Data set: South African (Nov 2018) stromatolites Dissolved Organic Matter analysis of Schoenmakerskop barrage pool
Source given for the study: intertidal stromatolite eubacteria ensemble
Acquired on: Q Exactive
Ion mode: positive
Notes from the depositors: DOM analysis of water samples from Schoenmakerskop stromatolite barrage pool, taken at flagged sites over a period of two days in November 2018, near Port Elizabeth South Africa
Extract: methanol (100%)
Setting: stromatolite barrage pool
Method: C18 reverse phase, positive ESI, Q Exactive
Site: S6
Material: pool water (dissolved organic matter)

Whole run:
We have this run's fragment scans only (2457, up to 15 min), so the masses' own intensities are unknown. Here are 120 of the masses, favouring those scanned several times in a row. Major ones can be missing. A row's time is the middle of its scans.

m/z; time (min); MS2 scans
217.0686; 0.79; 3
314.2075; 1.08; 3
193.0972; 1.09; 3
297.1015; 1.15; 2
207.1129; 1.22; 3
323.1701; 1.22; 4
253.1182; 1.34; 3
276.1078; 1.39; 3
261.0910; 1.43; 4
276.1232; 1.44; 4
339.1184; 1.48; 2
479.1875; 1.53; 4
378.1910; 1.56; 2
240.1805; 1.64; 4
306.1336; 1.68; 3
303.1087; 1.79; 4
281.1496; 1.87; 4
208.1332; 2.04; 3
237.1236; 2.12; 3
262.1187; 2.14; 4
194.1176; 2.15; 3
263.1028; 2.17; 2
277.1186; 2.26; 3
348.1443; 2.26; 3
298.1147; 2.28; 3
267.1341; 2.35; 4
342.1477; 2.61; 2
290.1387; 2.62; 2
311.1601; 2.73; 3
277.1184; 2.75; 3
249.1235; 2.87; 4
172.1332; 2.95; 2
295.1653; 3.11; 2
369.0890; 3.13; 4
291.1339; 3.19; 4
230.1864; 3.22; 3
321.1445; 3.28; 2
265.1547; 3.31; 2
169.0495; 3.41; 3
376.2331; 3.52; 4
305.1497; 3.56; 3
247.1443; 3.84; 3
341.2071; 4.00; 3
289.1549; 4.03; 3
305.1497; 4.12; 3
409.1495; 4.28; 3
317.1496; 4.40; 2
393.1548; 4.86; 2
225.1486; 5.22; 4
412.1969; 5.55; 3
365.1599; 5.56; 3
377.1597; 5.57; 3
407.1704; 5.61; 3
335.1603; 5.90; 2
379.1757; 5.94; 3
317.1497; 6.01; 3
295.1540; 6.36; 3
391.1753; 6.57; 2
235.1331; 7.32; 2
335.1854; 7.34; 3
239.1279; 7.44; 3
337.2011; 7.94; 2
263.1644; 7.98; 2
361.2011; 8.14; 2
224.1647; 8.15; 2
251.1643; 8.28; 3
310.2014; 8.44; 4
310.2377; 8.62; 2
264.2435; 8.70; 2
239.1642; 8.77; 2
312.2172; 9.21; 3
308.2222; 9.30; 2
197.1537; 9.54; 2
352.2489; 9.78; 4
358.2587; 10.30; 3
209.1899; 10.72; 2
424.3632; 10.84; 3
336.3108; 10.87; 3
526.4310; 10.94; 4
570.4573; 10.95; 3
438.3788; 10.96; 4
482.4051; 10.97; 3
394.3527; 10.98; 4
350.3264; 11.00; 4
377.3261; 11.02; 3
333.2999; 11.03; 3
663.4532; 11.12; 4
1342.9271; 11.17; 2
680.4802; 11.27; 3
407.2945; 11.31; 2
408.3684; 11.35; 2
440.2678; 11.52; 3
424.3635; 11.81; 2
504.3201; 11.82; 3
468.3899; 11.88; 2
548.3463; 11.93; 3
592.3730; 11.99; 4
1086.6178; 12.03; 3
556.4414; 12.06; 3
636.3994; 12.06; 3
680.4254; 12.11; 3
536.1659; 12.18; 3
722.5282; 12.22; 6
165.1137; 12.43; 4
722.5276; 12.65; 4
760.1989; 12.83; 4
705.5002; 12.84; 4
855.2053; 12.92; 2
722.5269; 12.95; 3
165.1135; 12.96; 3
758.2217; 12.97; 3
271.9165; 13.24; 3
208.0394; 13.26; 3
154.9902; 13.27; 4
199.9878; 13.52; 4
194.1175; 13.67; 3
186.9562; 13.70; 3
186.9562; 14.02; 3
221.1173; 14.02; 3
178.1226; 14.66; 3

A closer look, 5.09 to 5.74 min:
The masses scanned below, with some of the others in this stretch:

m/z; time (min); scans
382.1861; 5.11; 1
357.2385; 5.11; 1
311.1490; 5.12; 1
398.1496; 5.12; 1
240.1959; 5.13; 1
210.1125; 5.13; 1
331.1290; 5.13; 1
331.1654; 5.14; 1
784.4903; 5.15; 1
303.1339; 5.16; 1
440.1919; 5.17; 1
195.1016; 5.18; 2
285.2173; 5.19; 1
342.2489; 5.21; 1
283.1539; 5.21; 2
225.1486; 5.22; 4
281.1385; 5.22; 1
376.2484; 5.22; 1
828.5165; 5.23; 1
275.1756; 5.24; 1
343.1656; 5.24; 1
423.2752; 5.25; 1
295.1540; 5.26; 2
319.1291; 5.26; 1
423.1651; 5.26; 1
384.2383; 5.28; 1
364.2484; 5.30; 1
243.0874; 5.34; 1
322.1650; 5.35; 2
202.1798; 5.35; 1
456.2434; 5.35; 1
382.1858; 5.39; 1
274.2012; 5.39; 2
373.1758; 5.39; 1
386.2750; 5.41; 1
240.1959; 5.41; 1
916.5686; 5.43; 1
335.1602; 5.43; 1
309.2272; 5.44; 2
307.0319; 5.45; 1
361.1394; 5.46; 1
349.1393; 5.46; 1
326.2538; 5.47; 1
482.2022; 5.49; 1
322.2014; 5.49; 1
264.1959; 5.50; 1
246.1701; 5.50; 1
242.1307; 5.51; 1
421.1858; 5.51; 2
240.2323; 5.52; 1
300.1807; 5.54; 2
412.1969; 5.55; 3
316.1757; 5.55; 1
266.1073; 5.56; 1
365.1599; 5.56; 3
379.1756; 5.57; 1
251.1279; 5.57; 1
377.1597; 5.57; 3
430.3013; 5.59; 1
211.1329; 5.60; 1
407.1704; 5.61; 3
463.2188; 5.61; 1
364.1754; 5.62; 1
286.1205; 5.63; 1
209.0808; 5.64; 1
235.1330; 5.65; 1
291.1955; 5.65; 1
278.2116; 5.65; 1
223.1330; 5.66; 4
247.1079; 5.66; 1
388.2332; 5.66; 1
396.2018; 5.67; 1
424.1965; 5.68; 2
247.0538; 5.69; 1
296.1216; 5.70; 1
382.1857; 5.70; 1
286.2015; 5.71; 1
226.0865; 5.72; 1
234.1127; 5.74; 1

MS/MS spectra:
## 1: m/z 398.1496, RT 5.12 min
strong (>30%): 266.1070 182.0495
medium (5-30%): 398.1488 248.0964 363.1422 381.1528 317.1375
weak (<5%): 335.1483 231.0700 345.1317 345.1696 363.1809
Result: Tentatively 2-Methylthioribosyl-trans-zeatin, CSc1nc(NCC=C(C)CO)c2ncn(C3OC(CO)C(O)C3O)c2n1 or a related isomer (C16H23N5O5S, [M+H]+).
Annotated peaks: 182.0495 C6H8N5S+; 231.0700 C11H11N4S+; 248.0964 C11H14N5S+; 266.1070 C11H16N5OS+; 398.1488 C16H24N5O5S+ precursor
Structure candidates for C16H23N5O5S [M+H]+, most likely first: 2-Methylthioribosyl-trans-zeatin, CSc1nc(NCC=C(C)CO)c2ncn(C3OC(CO)C(O)C3O)c2n1, p=0.27; not listed, p=0.73

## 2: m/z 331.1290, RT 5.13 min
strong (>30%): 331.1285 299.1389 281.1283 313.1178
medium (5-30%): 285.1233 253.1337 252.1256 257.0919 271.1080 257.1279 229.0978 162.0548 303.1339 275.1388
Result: The ion is C17H19N2O5+. This scan alone may not settle the call.

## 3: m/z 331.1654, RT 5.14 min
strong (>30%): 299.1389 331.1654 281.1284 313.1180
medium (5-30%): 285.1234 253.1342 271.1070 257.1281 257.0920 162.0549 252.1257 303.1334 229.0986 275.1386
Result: C18H23N2O4+; most likely C18H22N2O4 as [M+H]+. No structure assigned.
Annotated peaks: 162.0549 C9H8NO2+; 253.1342 C16H17N2O+; 257.0920 C14H13N2O3+; 257.1281 C15H17N2O2+; 271.1070 C15H15N2O3+; 275.1386 C15H19N2O3+; 281.1284 C17H17N2O2+; 285.1234 C16H17N2O3+; 299.1389 C17H19N2O3+; 303.1334 C16H19N2O4+; 331.1654 C18H23N2O4+ precursor

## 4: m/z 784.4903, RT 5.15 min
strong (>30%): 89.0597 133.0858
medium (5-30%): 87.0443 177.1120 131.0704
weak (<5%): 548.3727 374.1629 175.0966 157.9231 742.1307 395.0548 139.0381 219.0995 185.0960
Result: [M+NH4]+ of C34H70O18, probably HO-PEG17-OH, OCCOCCOCCOCCOCCOCCOCCOCCOCCOCCOCCOCCOCCOCCOCCOCCOCCO. Likely class: Organooxygen compounds.
Annotated peaks: 87.0443 C4H7O2+; 89.0597 C4H9O2+ (*CCOCCO); 131.0704 C6H11O3+; 133.0858 C6H13O3+ (*CCOCCOCCO); 139.0381 C7H7O3+; 175.0966 C8H15O4+; 177.1120 C8H17O4+ (*CCOCCOCCOCCO)
Structure candidates for C34H70O18 [M+NH4]+, most likely first: HO-PEG17-OH, OCCOCCOCCOCCOCCOCCOCCOCCOCCOCCOCCOCCOCCOCCOCCOCCOCCO, p=0.86; not listed, p=0.14

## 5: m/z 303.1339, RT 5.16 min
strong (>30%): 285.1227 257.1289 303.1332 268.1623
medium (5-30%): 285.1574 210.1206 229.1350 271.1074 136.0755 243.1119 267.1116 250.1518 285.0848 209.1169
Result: C16H19N2O4+; most likely C16H18N2O4 as [M+H]+. No structure assigned.
Annotated peaks: 136.0755 C8H10NO+; 209.1169 C12H17O3+; 243.1119 C14H15N2O2+; 257.1289 C15H17N2O2+; 271.1074 C15H15N2O3+; 285.1227 C16H17N2O3+; 303.1332 C16H19N2O4+ precursor

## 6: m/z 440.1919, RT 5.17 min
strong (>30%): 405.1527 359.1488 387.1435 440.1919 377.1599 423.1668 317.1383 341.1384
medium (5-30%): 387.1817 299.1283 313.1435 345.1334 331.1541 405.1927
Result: C21H30NO9+; most likely C21H26O9 as [M+NH4]+. No structure assigned.
Annotated peaks: 299.1283 C18H19O4+; 313.1435 C19H21O4+; 317.1383 C18H21O5+; 331.1541 C19H23O5+; 341.1384 C20H21O5+; 345.1334 C19H21O6+; 359.1488 C20H23O6+; 377.1599 C20H25O7+; 387.1435 C21H23O7+; 440.1919 C21H30NO9+ precursor

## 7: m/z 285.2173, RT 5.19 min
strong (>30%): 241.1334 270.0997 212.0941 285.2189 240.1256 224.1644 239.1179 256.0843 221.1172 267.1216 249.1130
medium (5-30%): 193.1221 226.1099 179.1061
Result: No confident formula. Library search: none.

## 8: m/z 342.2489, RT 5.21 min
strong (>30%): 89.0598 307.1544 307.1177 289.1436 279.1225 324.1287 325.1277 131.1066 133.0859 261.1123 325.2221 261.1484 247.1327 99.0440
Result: The ion is C15H36NO7+. This scan alone may not settle the call.

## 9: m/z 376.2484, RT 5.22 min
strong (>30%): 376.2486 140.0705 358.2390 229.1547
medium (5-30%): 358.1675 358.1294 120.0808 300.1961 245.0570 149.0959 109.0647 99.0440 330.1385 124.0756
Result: C22H34NO4+; most likely C22H33NO4 as [M+H]+. No structure assigned.

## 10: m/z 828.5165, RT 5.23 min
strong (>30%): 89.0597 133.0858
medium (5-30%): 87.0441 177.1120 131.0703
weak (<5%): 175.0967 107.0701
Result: [M+NH4]+ of C36H74O19, probably OCCOCCOCCOCCOCCOCCOCCOCCOCCOCCOCCOCCOCCOCCOCCOCCOCCOCCO. Likely class: Organooxygen compounds.
Annotated peaks: 87.0441 C4H7O2+; 89.0597 C4H9O2+ (*CCOCCO); 131.0703 C6H11O3+; 133.0858 C6H13O3+ (*CCOCCOCCO); 175.0967 C8H15O4+; 177.1120 C8H17O4+ (*CCOCCOCCOCCO)
Structure candidates for C36H74O19 [M+NH4]+, most likely first: OCCOCCOCCOCCOCCOCCOCCOCCOCCOCCOCCOCCOCCOCCOCCOCCOCCOCCO, p=0.70; not listed, p=0.30

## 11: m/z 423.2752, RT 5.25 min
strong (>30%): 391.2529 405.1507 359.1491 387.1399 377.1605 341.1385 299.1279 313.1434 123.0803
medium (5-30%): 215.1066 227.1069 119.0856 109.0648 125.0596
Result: Low-mass fragments fit 125.0596 C7H9O2+, 119.0856 C9H11+, 109.0648 C7H9O+. No confident formula. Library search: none.

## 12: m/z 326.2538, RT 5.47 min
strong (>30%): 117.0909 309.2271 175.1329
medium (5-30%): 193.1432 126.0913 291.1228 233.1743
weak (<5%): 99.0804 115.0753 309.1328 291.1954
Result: C15H36NO6+; most likely C15H32O6 as [M+NH4]+. No structure assigned. Likely class: Organooxygen compounds.
Annotated peaks: 99.0804 C6H11O+; 115.0753 C6H11O2+; 117.0909 C6H13O2+; 175.1329 C9H19O3+; 193.1432 C9H21O4+; 233.1743 C12H25O4+; 309.2271 C15H33O6+

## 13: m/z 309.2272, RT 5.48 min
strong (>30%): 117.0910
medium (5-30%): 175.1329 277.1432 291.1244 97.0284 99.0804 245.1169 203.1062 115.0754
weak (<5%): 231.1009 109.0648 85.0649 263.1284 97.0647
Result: Elutes with scan 12, and the two masses fit one molecule, C15H32O6, as [M+NH4]+ there and [M+H]+ here. So this ion is probably C15H33O6+.
Annotated peaks: 85.0649 C5H9O+; 97.0284 C5H5O2+; 97.0647 C6H9O+; 99.0804 C6H11O+; 109.0648 C7H9O+; 115.0754 C6H11O2+; 117.0910 C6H13O2+; 175.1329 C9H19O3+

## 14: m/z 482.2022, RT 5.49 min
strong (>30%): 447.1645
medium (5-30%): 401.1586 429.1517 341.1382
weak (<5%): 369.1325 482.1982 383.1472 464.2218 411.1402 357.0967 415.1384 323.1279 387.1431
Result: C23H32NO10+; most likely C23H28O10 as [M+NH4]+. No structure assigned.
Annotated peaks: 341.1382 C20H21O5+; 369.1325 C21H21O6+; 401.1586 C22H25O7+; 447.1645 C23H27O9+; 482.1982 C23H32NO10+ precursor

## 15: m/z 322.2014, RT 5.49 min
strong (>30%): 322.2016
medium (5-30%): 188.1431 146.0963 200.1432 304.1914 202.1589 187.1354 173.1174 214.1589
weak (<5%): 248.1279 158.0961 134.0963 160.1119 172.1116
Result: The ion is C18H28NO4+.
Annotated peaks: 134.0963 C9H12N+; 146.0963 C10H12N+; 158.0961 C11H12N+; 160.1119 C11H14N+; 172.1116 C12H14N+; 173.1174 C9H17O3+; 187.1354 C13H17N+•; 188.1431 C13H18N+; 200.1432 C14H18N+; 202.1589 C14H20N+; 214.1589 C15H20N+; 248.1279 C14H18NO3+; 304.1914 C18H26NO3+; 322.2016 C18H28NO4+ precursor

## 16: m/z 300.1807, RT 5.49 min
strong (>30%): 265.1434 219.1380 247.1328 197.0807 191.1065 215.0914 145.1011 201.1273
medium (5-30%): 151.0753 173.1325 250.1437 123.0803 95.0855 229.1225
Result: The ion is C15H26NO5+.
Annotated peaks: 95.0855 C7H11+; 145.1011 C11H13+; 151.0753 C9H11O2+; 173.1325 C13H17+; 191.1065 C12H15O2+; 197.0807 C10H13O4+; 201.1273 C14H17O+; 215.0914 C10H15O5+; 219.1380 C14H19O2+; 229.1225 C15H17O2+; 247.1328 C15H19O3+; 250.1437 C14H20NO3+; 265.1434 C15H21O4+

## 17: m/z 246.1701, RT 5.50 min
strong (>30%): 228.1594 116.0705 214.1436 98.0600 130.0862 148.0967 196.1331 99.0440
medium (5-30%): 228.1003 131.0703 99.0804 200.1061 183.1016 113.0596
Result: The ion is C12H24NO4+.
Annotated peaks: 98.0600 C5H8NO+; 99.0440 C5H7O2+; 99.0804 C6H11O+; 113.0596 C6H9O2+; 116.0705 C5H10NO2+; 130.0862 C6H12NO2+; 131.0703 C6H11O3+; 148.0967 C6H14NO3+; 183.1016 C10H15O3+; 196.1331 C11H18NO2+; 214.1436 C11H20NO3+; 228.1594 C12H22NO3+

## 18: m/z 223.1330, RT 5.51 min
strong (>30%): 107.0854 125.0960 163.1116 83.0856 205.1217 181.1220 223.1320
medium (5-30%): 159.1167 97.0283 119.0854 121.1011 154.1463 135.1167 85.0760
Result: The ion is C13H19O3+.
Annotated peaks: 83.0856 C6H11+; 97.0283 C5H5O2+; 107.0854 C8H11+; 119.0854 C9H11+; 125.0960 C8H13O+; 135.1167 C10H15+; 159.1167 C12H15+; 163.1116 C11H15O+; 181.1220 C11H17O2+; 205.1217 C13H17O2+; 223.1320 C13H19O3+ precursor

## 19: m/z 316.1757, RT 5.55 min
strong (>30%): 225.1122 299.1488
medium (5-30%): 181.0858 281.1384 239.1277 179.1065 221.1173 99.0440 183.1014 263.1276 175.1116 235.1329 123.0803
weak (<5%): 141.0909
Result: C15H26NO6+; most likely C15H22O6 as [M+NH4]+. No structure assigned.
Annotated peaks: 99.0440 C5H7O2+; 141.0909 C8H13O2+; 175.1116 C12H15O+; 179.1065 C11H15O2+; 181.0858 C10H13O3+; 183.1014 C10H15O3+; 221.1173 C13H17O3+; 225.1122 C12H17O4+; 235.1329 C14H19O3+; 239.1277 C13H19O4+; 263.1276 C15H19O4+; 281.1384 C15H21O5+; 299.1488 C15H23O6+

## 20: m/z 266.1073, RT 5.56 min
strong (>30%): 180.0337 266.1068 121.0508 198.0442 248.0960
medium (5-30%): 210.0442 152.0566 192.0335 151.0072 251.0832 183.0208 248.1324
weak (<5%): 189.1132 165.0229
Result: C11H16N5OS+; most likely C11H15N5OS as [M+H]+. No structure assigned.
Annotated peaks: 121.0508 C5H5N4+; 151.0072 C5H3N4S+; 152.0566 C5H6N5O+; 165.0229 C6H5N4S+; 180.0337 C6H6N5S+; 189.1132 C10H13N4+; 192.0335 C7H6N5S+; 198.0442 C6H8N5OS+; 210.0442 C7H8N5OS+; 248.0960 C11H14N5S+; 266.1068 C11H16N5OS+ precursor
Structure candidates for C11H15N5OS [M+H]+, most likely first: CC(C)=CCNc1nc(S(C)=O)nc2nc[nH]c12 (in silico), p=0.12; not listed, p=0.88

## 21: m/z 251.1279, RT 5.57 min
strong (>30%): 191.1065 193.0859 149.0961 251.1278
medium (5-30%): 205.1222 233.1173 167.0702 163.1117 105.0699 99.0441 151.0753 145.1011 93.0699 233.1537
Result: The ion is C14H19O4+.
Annotated peaks: 93.0699 C7H9+; 99.0441 C5H7O2+; 105.0699 C8H9+; 145.1011 C11H13+; 149.0961 C10H13O+; 151.0753 C9H11O2+; 163.1117 C11H15O+; 167.0702 C9H11O3+; 191.1065 C12H15O2+; 193.0859 C11H13O3+; 205.1222 C13H17O2+; 233.1173 C14H17O3+; 251.1278 C14H19O4+ precursor

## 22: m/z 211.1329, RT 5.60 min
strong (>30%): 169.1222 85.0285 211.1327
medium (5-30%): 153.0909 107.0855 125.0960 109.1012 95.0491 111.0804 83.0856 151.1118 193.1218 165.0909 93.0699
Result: The ion is C12H19O3+.
Annotated peaks: 83.0856 C6H11+; 85.0285 C4H5O2+; 93.0699 C7H9+; 95.0491 C6H7O+; 107.0855 C8H11+; 109.1012 C8H13+; 111.0804 C7H11O+; 125.0960 C8H13O+; 151.1118 C10H15O+; 153.0909 C9H13O2+; 165.0909 C10H13O2+; 169.1222 C10H17O2+; 193.1218 C12H17O2+; 211.1327 C12H19O3+ precursor

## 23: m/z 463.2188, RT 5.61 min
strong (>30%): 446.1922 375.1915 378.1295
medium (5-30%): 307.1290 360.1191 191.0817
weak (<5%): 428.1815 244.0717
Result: The ion is C22H31N4O7+.
Annotated peaks: 191.0817 C10H11N2O2+; 307.1290 C15H19N2O5+; 360.1191 C17H18N3O6+; 375.1915 C20H27N2O5+; 378.1295 C17H20N3O7+; 446.1922 C22H28N3O7+

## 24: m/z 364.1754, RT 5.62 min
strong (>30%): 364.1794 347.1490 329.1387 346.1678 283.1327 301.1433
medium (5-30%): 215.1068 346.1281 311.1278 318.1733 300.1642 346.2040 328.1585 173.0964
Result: Neutral losses: NH3 to 347.1490, H2O + NH3 to 329.1387. No confident formula. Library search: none.

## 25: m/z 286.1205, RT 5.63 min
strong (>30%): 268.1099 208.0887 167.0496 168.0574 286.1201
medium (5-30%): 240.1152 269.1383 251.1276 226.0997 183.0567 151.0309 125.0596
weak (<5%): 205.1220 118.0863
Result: C14H21ClNO3+; most likely C14H20ClNO3 as [M+H]+. No structure assigned.
Annotated peaks: 118.0863 C5H12NO2+; 125.0596 C7H9O2+; 151.0309 C9H8Cl+; 167.0496 C9H10ClN+•; 168.0574 C9H11ClN+; 183.0567 C10H12ClO+; 205.1220 C13H17O2+; 208.0887 C12H15ClN+; 226.0997 C12H17ClNO+; 240.1152 C13H19ClNO+; 268.1099 C14H19ClNO2+; 286.1201 C14H21ClNO3+ precursor

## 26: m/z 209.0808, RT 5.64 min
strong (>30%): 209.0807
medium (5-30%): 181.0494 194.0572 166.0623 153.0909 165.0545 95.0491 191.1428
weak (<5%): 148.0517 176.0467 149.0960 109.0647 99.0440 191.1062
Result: The ion is C11H13O4+.
Annotated peaks: 95.0491 C6H7O+; 99.0440 C5H7O2+; 109.0647 C7H9O+; 148.0517 C9H8O2+•; 153.0909 C9H13O2+; 165.0545 C9H9O3+; 166.0623 C9H10O3+•; 176.0467 C10H8O3+•; 181.0494 C9H9O4+; 194.0572 C10H10O4+•; 209.0807 C11H13O4+ precursor

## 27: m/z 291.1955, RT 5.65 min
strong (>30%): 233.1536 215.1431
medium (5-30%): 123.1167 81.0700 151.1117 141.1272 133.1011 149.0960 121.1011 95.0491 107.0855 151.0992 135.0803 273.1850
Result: The ion is C18H27O3+.
Annotated peaks: 81.0700 C6H9+; 95.0491 C6H7O+; 107.0855 C8H11+; 123.1167 C9H15+; 133.1011 C10H13+; 141.1272 C9H17O+; 149.0960 C10H13O+; 151.1117 C10H15O+; 215.1431 C15H19O+; 233.1536 C15H21O2+; 273.1850 C18H25O2+

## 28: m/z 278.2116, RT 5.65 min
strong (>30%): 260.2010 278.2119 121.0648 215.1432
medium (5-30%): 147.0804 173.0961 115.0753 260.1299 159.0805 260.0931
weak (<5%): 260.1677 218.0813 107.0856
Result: Tentative: Venlafaxine (C17H27NO2, [M+H]+), COc1ccc(C(CN(C)C)C2(O)CCCCC2)cc1, or a close isomer.
Annotated peaks: 121.0648 C8H9O+; 147.0804 C10H11O+; 215.1432 C15H19O+; 260.2010 C17H26NO+; 278.2119 C17H28NO2+ precursor

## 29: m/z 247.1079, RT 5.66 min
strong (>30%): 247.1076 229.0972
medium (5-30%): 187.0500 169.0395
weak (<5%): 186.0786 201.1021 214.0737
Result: C13H15N2O3+; most likely C13H14N2O3 as [M+H]+. No structure assigned.
Annotated peaks: 187.0500 C10H7N2O2+; 201.1021 C12H13N2O+; 229.0972 C13H13N2O2+; 247.1076 C13H15N2O3+ precursor

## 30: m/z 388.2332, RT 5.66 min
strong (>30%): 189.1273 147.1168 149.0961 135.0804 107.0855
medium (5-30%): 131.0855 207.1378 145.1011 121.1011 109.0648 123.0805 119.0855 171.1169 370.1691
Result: C19H34NO7+; most likely C19H30O7 as [M+NH4]+. No structure assigned.
Annotated peaks: 107.0855 C8H11+; 109.0648 C7H9O+; 119.0855 C9H11+; 131.0855 C10H11+; 145.1011 C11H13+; 147.1168 C11H15+; 149.0961 C10H13O+; 171.1169 C13H15+; 189.1273 C13H17O+; 207.1378 C13H19O2+

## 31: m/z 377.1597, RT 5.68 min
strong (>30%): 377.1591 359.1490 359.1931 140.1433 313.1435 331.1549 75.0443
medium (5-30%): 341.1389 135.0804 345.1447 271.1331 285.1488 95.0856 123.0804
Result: C20H25O7+; most likely C20H24O7 as [M+H]+. No structure assigned.
Annotated peaks: 75.0443 C3H7O2+; 95.0856 C7H11+; 271.1331 C17H19O3+; 285.1488 C18H21O3+; 313.1435 C19H21O4+; 341.1389 C20H21O5+; 359.1490 C20H23O6+; 377.1591 C20H25O7+ precursor
Structure candidates for C20H24O7 [M+H]+, most likely first: Ailanthone, C=C1C(O)C2(O)OCC34C(CC5C(C)=CC(=O)C(O)C5(C)C23)OC(=O)CC14, p=0.22; Shinjudilactone, CC1=CC(=O)C(O)C2(C)C1CC1OC(=O)CC3C(C)C4(O)C(=O)OCC13C42, p=0.08; C=C(C)C1CC2OC(O)(C(=C)CC(=O)C=C(C)CC3OC(=O)C24OC34)C1O, p=0.03; CC1CC23OC(=O)C4C5(O)OC(C)(CC5C)C(=O)C5=CC2C(O)C1(C)OC543, p=0.03; not listed, p=0.64

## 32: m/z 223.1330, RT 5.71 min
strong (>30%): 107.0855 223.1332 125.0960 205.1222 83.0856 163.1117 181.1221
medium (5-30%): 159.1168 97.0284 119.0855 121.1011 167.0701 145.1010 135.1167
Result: The ion is C13H19O3+.
Annotated peaks: 83.0856 C6H11+; 97.0284 C5H5O2+; 107.0855 C8H11+; 119.0855 C9H11+; 125.0960 C8H13O+; 135.1167 C10H15+; 145.1010 C11H13+; 159.1168 C12H15+; 163.1117 C11H15O+; 167.0701 C9H11O3+; 181.1221 C11H17O2+; 205.1222 C13H17O2+; 223.1332 C13H19O3+ precursor

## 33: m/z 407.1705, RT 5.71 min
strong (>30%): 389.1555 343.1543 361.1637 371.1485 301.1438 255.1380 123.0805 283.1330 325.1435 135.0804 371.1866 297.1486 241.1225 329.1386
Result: C21H27O8+; most likely C21H26O8 as [M+H]+. No structure assigned.
Annotated peaks: 241.1225 C16H17O2+; 255.1380 C17H19O2+; 283.1330 C18H19O3+; 297.1486 C19H21O3+; 301.1438 C18H21O4+; 325.1435 C20H21O4+; 329.1386 C19H21O5+; 343.1543 C20H23O5+; 361.1637 C20H25O6+; 371.1485 C21H23O6+

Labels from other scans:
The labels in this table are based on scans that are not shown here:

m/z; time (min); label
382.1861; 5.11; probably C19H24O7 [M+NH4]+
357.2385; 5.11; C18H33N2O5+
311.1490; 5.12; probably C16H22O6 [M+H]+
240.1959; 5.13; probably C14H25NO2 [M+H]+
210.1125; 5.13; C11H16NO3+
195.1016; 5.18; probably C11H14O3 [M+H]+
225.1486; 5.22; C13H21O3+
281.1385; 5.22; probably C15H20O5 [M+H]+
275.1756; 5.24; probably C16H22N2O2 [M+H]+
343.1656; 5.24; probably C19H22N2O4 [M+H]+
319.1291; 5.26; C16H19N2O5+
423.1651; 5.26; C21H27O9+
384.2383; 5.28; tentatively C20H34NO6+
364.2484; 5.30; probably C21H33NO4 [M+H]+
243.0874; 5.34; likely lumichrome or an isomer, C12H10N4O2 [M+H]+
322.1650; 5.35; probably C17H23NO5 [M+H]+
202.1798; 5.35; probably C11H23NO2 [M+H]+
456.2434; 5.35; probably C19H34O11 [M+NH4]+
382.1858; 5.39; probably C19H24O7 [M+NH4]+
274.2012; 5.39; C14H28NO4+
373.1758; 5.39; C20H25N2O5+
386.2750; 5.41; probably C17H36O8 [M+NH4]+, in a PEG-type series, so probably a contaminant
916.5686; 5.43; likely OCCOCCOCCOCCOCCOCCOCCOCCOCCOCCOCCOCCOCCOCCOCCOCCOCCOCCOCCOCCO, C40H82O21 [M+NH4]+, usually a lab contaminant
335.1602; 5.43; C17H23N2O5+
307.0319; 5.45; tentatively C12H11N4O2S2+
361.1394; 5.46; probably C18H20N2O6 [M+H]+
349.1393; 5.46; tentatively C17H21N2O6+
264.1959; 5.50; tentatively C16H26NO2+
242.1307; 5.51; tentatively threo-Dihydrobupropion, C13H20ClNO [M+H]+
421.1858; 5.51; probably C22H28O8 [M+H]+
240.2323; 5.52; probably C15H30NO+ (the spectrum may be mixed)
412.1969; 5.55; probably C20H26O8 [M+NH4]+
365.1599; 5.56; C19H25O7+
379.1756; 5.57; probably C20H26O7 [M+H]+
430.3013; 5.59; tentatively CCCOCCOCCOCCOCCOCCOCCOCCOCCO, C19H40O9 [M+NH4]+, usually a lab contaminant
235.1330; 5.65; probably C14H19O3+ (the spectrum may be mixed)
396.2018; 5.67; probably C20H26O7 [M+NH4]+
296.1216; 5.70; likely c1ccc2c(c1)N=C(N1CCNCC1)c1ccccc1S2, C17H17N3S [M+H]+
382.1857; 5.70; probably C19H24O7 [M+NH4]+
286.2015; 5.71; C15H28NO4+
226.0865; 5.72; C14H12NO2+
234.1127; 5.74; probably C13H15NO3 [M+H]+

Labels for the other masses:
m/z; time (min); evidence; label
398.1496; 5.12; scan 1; tentatively 2-Methylthioribosyl-trans-zeatin or an isomer, C16H23N5O5S [M+H]+
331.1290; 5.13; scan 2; probably C17H19N2O5+
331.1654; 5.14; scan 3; probably C18H22N2O4 [M+H]+
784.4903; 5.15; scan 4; likely HO-PEG17-OH, C34H70O18 [M+NH4]+, usually a lab contaminant
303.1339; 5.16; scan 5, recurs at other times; probably C16H18N2O4 [M+H]+ (perhaps background, or a peak's tail)
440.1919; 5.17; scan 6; probably C21H26O9 [M+NH4]+
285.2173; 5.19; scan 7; not assigned
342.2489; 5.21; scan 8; probably C15H36NO7+, in a PEG-type series, so probably a contaminant
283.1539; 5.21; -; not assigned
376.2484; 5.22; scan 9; probably C22H33NO4 [M+H]+
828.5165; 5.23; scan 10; likely OCCOCCOCCOCCOCCOCCOCCOCCOCCOCCOCCOCCOCCOCCOCCOCCOCCOCCO, C36H74O19 [M+NH4]+, usually a lab contaminant
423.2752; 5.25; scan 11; not assigned
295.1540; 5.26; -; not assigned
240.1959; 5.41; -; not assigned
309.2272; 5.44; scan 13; probably C15H32O6 [M+H]+
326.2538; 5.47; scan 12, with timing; probably [M+NH4]+ of the molecule that gives 309.2272 (C15H32O6)
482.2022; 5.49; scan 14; probably C23H28O10 [M+NH4]+
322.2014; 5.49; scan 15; C18H28NO4+
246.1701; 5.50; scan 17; C12H24NO4+
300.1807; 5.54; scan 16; C15H26NO5+
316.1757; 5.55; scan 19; probably C15H22O6 [M+NH4]+
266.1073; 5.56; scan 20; probably C11H15N5OS [M+H]+
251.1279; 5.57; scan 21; C14H19O4+
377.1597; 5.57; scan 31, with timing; probably [M+H-H2O]+ of the molecule that gives 412.1969 (C20H26O8)
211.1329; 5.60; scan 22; C12H19O3+
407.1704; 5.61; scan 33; probably C21H26O8 [M+H]+
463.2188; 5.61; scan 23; C22H31N4O7+
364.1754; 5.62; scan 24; not assigned
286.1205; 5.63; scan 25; probably C14H20ClNO3 [M+H]+
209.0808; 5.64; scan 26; C11H13O4+
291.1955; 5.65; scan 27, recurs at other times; C18H27O3+ (perhaps background, or a peak's tail)
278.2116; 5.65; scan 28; tentatively Venlafaxine or an isomer, C17H27NO2 [M+H]+
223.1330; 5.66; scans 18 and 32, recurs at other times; C13H19O3+ (perhaps background, or a peak's tail)
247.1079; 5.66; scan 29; probably C13H14N2O3 [M+H]+
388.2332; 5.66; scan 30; probably C19H30O7 [M+NH4]+
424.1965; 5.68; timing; probably [M+NH4]+ of the molecule that gives 407.1704 (C21H26O8)
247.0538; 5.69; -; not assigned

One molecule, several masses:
- At 5.44 min, 2 masses probably come from one molecule, C15H32O6: 309.2272 [M+H]+ and 326.2538 [M+NH4]+.
- At 5.55 min, 2 masses probably come from one molecule, C20H26O8: 412.1969 [M+NH4]+ and 377.1597 [M+H-H2O]+.
- At 5.61 min, 2 masses probably come from one molecule, C21H26O8: 407.1704 [M+H]+ and 424.1965 [M+NH4]+.